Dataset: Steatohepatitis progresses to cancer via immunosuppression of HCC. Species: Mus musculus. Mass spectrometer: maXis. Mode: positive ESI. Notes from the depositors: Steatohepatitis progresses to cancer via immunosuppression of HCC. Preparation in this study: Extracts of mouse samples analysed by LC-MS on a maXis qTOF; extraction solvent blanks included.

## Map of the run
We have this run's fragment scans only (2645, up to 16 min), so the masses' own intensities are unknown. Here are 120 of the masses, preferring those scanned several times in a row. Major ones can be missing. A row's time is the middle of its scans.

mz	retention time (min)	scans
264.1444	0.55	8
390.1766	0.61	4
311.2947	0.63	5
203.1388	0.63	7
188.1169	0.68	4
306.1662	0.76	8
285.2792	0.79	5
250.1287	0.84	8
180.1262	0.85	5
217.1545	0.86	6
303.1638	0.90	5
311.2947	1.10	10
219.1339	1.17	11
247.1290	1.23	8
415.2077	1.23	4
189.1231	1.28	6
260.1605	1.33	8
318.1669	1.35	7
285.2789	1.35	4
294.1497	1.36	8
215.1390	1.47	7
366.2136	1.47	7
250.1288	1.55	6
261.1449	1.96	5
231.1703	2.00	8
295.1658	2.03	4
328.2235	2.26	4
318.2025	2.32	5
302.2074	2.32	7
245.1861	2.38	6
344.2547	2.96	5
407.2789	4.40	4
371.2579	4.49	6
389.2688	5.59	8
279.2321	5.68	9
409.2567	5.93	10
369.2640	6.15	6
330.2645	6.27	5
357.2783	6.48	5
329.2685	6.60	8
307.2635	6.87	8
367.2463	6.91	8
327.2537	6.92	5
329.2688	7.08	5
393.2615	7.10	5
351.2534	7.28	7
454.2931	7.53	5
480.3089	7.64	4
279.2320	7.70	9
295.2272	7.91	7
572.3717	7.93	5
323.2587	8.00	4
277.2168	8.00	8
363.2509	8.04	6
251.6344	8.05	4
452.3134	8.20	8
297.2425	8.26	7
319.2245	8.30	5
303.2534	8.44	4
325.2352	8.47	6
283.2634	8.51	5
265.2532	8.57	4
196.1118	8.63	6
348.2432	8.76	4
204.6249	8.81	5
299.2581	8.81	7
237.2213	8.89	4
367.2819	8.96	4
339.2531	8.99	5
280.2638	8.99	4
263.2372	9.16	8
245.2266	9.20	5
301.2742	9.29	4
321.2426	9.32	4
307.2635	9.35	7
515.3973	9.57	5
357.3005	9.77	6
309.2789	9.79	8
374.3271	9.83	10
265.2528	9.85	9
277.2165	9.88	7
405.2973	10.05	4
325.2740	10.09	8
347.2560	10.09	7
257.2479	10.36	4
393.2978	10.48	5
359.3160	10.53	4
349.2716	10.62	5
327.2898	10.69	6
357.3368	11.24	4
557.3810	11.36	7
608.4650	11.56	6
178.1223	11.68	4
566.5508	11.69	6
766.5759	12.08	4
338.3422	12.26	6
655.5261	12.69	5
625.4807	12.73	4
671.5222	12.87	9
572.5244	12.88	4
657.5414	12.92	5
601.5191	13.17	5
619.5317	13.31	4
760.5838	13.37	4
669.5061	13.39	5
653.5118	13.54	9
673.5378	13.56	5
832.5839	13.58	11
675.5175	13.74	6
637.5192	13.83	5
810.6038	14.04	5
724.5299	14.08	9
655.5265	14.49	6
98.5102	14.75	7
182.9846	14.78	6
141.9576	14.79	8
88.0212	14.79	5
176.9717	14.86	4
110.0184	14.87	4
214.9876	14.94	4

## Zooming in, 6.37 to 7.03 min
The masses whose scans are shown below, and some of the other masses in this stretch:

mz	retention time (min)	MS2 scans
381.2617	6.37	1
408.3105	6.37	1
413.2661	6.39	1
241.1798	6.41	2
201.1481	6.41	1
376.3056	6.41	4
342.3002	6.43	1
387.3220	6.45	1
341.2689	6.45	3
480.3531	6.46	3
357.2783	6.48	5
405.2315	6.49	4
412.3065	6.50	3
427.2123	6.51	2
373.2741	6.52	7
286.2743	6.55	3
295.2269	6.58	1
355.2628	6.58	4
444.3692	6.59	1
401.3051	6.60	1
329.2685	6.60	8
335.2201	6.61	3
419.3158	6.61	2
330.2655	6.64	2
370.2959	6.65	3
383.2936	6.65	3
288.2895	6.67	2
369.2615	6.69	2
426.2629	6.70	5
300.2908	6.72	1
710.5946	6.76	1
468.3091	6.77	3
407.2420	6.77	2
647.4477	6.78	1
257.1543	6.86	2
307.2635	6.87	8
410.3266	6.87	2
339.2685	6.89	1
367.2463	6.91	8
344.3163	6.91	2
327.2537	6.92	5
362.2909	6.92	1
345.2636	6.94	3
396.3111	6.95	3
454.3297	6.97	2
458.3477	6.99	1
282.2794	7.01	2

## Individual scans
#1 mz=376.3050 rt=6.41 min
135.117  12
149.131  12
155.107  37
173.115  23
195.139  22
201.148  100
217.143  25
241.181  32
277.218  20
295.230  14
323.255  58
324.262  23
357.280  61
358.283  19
Ion C20H42NO5+, likely [M+NH4]+ of C20H38O5; structure open. Estimated probability 0.94. Likely class: Fatty Acyls.
Annotated peaks: 135.117 C10H15+ | 149.131 C11H17+ | 155.107 C9H15O2+ | 201.148 C11H21O3+ | 217.143 C11H21O4+ | 323.255 C20H35O3+

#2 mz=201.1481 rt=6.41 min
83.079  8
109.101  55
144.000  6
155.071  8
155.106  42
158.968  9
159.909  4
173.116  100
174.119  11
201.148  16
Ion C11H21O3+, likely [M+H]+ of C11H20O3; structure open. Estimated probability 0.97.
Annotated peaks: 109.101 C8H13+ | 155.106 C9H15O2+ | 173.116 C9H17O3+ | 201.148 precursor

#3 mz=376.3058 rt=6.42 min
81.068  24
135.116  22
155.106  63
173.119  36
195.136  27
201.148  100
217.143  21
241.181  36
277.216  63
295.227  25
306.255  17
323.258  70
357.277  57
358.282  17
The ion is C20H42NO5+. Estimated probability 0.96.
Annotated peaks: 135.116 C10H15+ | 155.106 C9H15O2+ | 173.119 C12H15N+• | 201.148 C11H21O3+ | 217.143 C11H21O4+ | 277.216 C18H29O2+ | 306.255 C20H34O2+• | 323.258 C20H35O3+

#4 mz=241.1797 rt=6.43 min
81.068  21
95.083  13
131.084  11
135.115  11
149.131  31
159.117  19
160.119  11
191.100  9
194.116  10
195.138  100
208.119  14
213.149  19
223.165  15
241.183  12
The ion is C14H25O3+. Estimated probability 0.96.
Annotated peaks: 135.115 C10H15+ | 149.131 C11H17+ | 159.117 C12H15+ | 195.138 C12H19O2+ | 213.149 C12H21O3+

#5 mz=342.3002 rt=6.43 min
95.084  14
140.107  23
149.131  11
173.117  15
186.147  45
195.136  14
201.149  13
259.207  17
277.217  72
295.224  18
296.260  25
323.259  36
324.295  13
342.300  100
Ion formula probably C20H40NO3+.

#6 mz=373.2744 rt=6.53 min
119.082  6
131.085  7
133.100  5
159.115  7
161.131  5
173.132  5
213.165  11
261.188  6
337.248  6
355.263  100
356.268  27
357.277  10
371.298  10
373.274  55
The ion is C24H37O3+. Estimated probability 0.98. Likely class: Steroids and steroid derivatives.
Annotated peaks: 131.085 C10H11+ | 133.100 C10H13+ | 173.132 C13H17+ | 355.263 C24H35O2+ | 373.274 precursor

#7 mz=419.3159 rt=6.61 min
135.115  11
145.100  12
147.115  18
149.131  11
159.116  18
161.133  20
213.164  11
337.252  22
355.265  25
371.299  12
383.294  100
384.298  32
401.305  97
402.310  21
Ion C26H43O4+, likely [M+H]+ of C26H42O4; structure open. Estimated probability 0.90.
Annotated peaks: 145.100 C11H13+ | 149.131 C11H17+ | 159.116 C12H15+ | 161.133 C12H17+ | 213.164 C16H21+ | 337.252 C24H33O+ | 383.294 C26H39O2+ | 401.305 C26H41O3+

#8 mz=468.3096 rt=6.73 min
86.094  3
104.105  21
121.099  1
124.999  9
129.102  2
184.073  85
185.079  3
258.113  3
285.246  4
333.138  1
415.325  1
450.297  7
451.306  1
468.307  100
Level 3: LPC 14:0 | C22H46NO7P | [M+H]+. The spectrum gives chain length, not branching or attachment site.
Annotated peaks: 124.999 C2H6O4P+ | 184.073 C5H15NO4P+ | 450.297 C22H45NO6P+

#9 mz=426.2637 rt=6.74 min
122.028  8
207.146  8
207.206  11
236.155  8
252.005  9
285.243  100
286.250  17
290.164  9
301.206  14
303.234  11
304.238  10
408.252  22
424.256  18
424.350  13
LPE 14:0, C19H40NO7P, [M+H]+; lysophosphatidylethanolamine by its class-specific fragments. The spectrum gives chain length, not branching or attachment site.

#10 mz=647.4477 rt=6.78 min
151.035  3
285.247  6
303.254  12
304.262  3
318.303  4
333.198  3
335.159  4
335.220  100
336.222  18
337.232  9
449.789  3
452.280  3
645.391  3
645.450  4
Ion formula probably C36H64NaO8+. Estimated probability 0.80.
Annotated peaks: 335.220 C20H31O4+ | 337.232 C18H34NaO4+

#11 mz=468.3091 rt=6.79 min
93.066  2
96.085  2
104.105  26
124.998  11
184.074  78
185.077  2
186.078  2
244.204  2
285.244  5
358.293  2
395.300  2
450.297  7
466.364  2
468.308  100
The ion is C22H47NO7P+. Estimated probability 1.00. Likely class: Glycerophospholipids.
Annotated peaks: 450.297 C22H45NO6P+ | 468.308 precursor

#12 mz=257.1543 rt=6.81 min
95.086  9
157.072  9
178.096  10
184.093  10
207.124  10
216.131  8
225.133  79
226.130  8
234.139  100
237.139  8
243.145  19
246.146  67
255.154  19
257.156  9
Ion formula probably C17H21O2+. May be an in-source fragment. Some main peaks are unassigned, so the spectrum may be mixed.

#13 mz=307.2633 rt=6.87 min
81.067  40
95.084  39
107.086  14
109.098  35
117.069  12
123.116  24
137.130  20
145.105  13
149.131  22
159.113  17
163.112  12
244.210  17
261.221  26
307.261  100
The ion is C20H35O2+.

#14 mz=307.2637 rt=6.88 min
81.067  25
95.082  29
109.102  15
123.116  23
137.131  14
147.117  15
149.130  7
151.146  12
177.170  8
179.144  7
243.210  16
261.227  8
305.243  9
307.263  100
The ion is C20H35O2+. A better scan would help confirm this.

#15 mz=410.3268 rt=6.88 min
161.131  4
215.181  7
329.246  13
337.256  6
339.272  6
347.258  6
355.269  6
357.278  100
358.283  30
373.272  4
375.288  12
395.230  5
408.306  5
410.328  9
Likely ChenoDeoxyCholic acid, CC(CCC(=O)O)C1CCC2C3C(O)CC4CC(O)CCC4(C)C3CCC12C or a close isomer (C24H40O4, [M+NH4]+). Estimated probability 0.83. Likely class: Steroids and steroid derivatives.
Annotated peaks: 329.246 C22H33O2+ | 347.258 C22H35O3+ | 357.278 C24H37O2+ | 375.288 C24H39O3+ | 410.328 precursor

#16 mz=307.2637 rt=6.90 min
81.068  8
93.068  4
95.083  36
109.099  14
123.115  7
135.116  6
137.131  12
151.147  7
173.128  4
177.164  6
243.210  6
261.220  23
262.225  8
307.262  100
The ion is C20H35O2+. A better scan would help confirm this.

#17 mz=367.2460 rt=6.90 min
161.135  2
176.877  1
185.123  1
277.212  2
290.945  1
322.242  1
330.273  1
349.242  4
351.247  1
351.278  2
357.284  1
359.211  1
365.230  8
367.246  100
Formula: undetermined. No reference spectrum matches.

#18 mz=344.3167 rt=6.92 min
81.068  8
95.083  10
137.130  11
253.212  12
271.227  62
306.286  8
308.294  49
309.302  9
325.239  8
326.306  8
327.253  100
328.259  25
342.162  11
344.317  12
The ion is C20H42NO3+. Some main peaks are unassigned, so the spectrum may be mixed.

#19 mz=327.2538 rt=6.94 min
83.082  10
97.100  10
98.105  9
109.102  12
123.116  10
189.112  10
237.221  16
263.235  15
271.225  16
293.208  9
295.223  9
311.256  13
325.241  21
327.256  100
Small ions: 123.116 C9H15+, 109.102 C8H13+, 97.100 C7H13+. Formula: undetermined. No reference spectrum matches.

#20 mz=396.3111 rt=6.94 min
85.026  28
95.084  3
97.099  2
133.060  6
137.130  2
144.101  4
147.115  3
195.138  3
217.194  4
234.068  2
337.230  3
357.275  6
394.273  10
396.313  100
Small ions: 147.115 C11H15+. Formula: undetermined. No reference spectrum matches.

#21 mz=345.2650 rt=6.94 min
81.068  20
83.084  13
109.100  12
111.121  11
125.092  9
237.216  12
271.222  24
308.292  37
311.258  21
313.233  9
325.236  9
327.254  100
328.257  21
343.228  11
Ion formula probably C19H37O5+. A better scan would help confirm this.

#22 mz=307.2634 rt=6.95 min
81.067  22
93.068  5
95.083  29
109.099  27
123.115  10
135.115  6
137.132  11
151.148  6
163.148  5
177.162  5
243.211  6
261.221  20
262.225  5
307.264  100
The ion is C20H35O2+. A better scan would help confirm this.

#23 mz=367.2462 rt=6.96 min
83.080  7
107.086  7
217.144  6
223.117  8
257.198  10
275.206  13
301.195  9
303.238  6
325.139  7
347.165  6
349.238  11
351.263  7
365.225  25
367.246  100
Small ions: 107.086 C8H11+. Formula: undetermined. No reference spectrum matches.

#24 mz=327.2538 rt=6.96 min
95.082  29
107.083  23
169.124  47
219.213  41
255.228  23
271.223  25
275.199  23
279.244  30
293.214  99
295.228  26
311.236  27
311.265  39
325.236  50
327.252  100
Ion formula probably C19H35O4+. A better scan would help confirm this. Some main peaks are unassigned, so the spectrum may be mixed.

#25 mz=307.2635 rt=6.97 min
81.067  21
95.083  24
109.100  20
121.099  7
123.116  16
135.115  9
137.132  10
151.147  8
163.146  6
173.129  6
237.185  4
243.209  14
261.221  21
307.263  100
The ion is C20H35O2+. A better scan would help confirm this.

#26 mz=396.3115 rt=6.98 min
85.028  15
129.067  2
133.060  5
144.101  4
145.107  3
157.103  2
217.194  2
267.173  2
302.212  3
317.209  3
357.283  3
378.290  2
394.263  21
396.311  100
The ion is C23H42NO4+. A better scan would help confirm this.

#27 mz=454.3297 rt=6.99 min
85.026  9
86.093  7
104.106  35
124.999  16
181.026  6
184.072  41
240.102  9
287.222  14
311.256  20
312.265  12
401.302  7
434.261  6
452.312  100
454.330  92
The ion is C22H49NO6P+. Estimated probability 1.00. Likely class: Glycerophospholipids.
Annotated peaks: 104.106 C5H14NO+ | 124.999 C2H6O4P+ | 181.026 C5H10O5P+ | 184.072 C5H15NO4P+ | 311.256 C19H35O3+ | 454.330 precursor

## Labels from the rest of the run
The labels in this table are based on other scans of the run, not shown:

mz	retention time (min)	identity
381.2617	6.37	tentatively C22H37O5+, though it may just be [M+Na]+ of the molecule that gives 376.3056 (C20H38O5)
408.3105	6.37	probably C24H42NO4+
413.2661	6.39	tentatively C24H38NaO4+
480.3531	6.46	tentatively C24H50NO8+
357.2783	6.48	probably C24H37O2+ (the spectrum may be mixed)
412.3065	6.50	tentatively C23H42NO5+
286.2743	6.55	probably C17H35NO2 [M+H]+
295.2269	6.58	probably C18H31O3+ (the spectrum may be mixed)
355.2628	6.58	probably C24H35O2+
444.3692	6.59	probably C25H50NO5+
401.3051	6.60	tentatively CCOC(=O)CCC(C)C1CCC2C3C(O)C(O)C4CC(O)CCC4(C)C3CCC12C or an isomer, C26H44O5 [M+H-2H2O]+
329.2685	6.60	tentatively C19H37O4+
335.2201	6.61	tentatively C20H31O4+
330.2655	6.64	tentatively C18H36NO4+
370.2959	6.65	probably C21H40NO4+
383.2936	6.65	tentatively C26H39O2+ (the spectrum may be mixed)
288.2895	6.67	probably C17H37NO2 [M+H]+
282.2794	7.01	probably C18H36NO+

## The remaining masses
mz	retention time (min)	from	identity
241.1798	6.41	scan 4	C14H25O3+
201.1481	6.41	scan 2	probably C11H20O3 [M+H]+
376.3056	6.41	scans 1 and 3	probably C20H38O5 [M+NH4]+
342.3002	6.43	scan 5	tentatively C20H40NO3+
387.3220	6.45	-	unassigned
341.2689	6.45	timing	probably [M+H-H2O]+ of the molecule that gives 376.3056 (C20H38O5)
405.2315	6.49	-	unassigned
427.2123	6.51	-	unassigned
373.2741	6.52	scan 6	C24H37O3+
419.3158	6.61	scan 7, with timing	probably [M+H-H2O]+ of the molecule that gives 401.3051 (C26H44O5)
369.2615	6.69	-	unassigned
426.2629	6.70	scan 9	LPE 14:0, C19H40NO7P [M+H]+
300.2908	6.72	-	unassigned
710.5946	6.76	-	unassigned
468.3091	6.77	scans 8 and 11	LPC 14:0, C22H46NO7P [M+H]+
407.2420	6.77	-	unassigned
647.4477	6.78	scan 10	tentatively C36H64NaO8+
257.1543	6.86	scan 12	tentatively C17H21O2+ (the spectrum may be mixed)
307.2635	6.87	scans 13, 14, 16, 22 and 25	probably C20H35O2+
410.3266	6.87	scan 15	likely ChenoDeoxyCholic acid or an isomer, C24H40O4 [M+NH4]+
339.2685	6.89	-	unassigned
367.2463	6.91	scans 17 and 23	unassigned
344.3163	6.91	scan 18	probably C20H42NO3+ (the spectrum may be mixed)
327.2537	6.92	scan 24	tentatively C19H35O4+ (the spectrum may be mixed)
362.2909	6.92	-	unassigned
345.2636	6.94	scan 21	tentatively C19H37O5+
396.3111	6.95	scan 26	probably C23H42NO4+
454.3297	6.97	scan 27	C22H49NO6P+
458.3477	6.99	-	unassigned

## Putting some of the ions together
- At 6.41 min, 2 masses probably come from one molecule, C20H38O5: 376.3056 [M+NH4]+ and 341.2689 [M+H-H2O]+.
- At 6.60 min, 2 masses probably come from one molecule, tentatively CCOC(=O)CCC(C)C1CCC2C3C(O)C(O)C4CC(O)CCC4(C)C3CCC12C or an isomer (C26H44O5): 401.3051 [M+H-2H2O]+ and 419.3158 [M+H-H2O]+.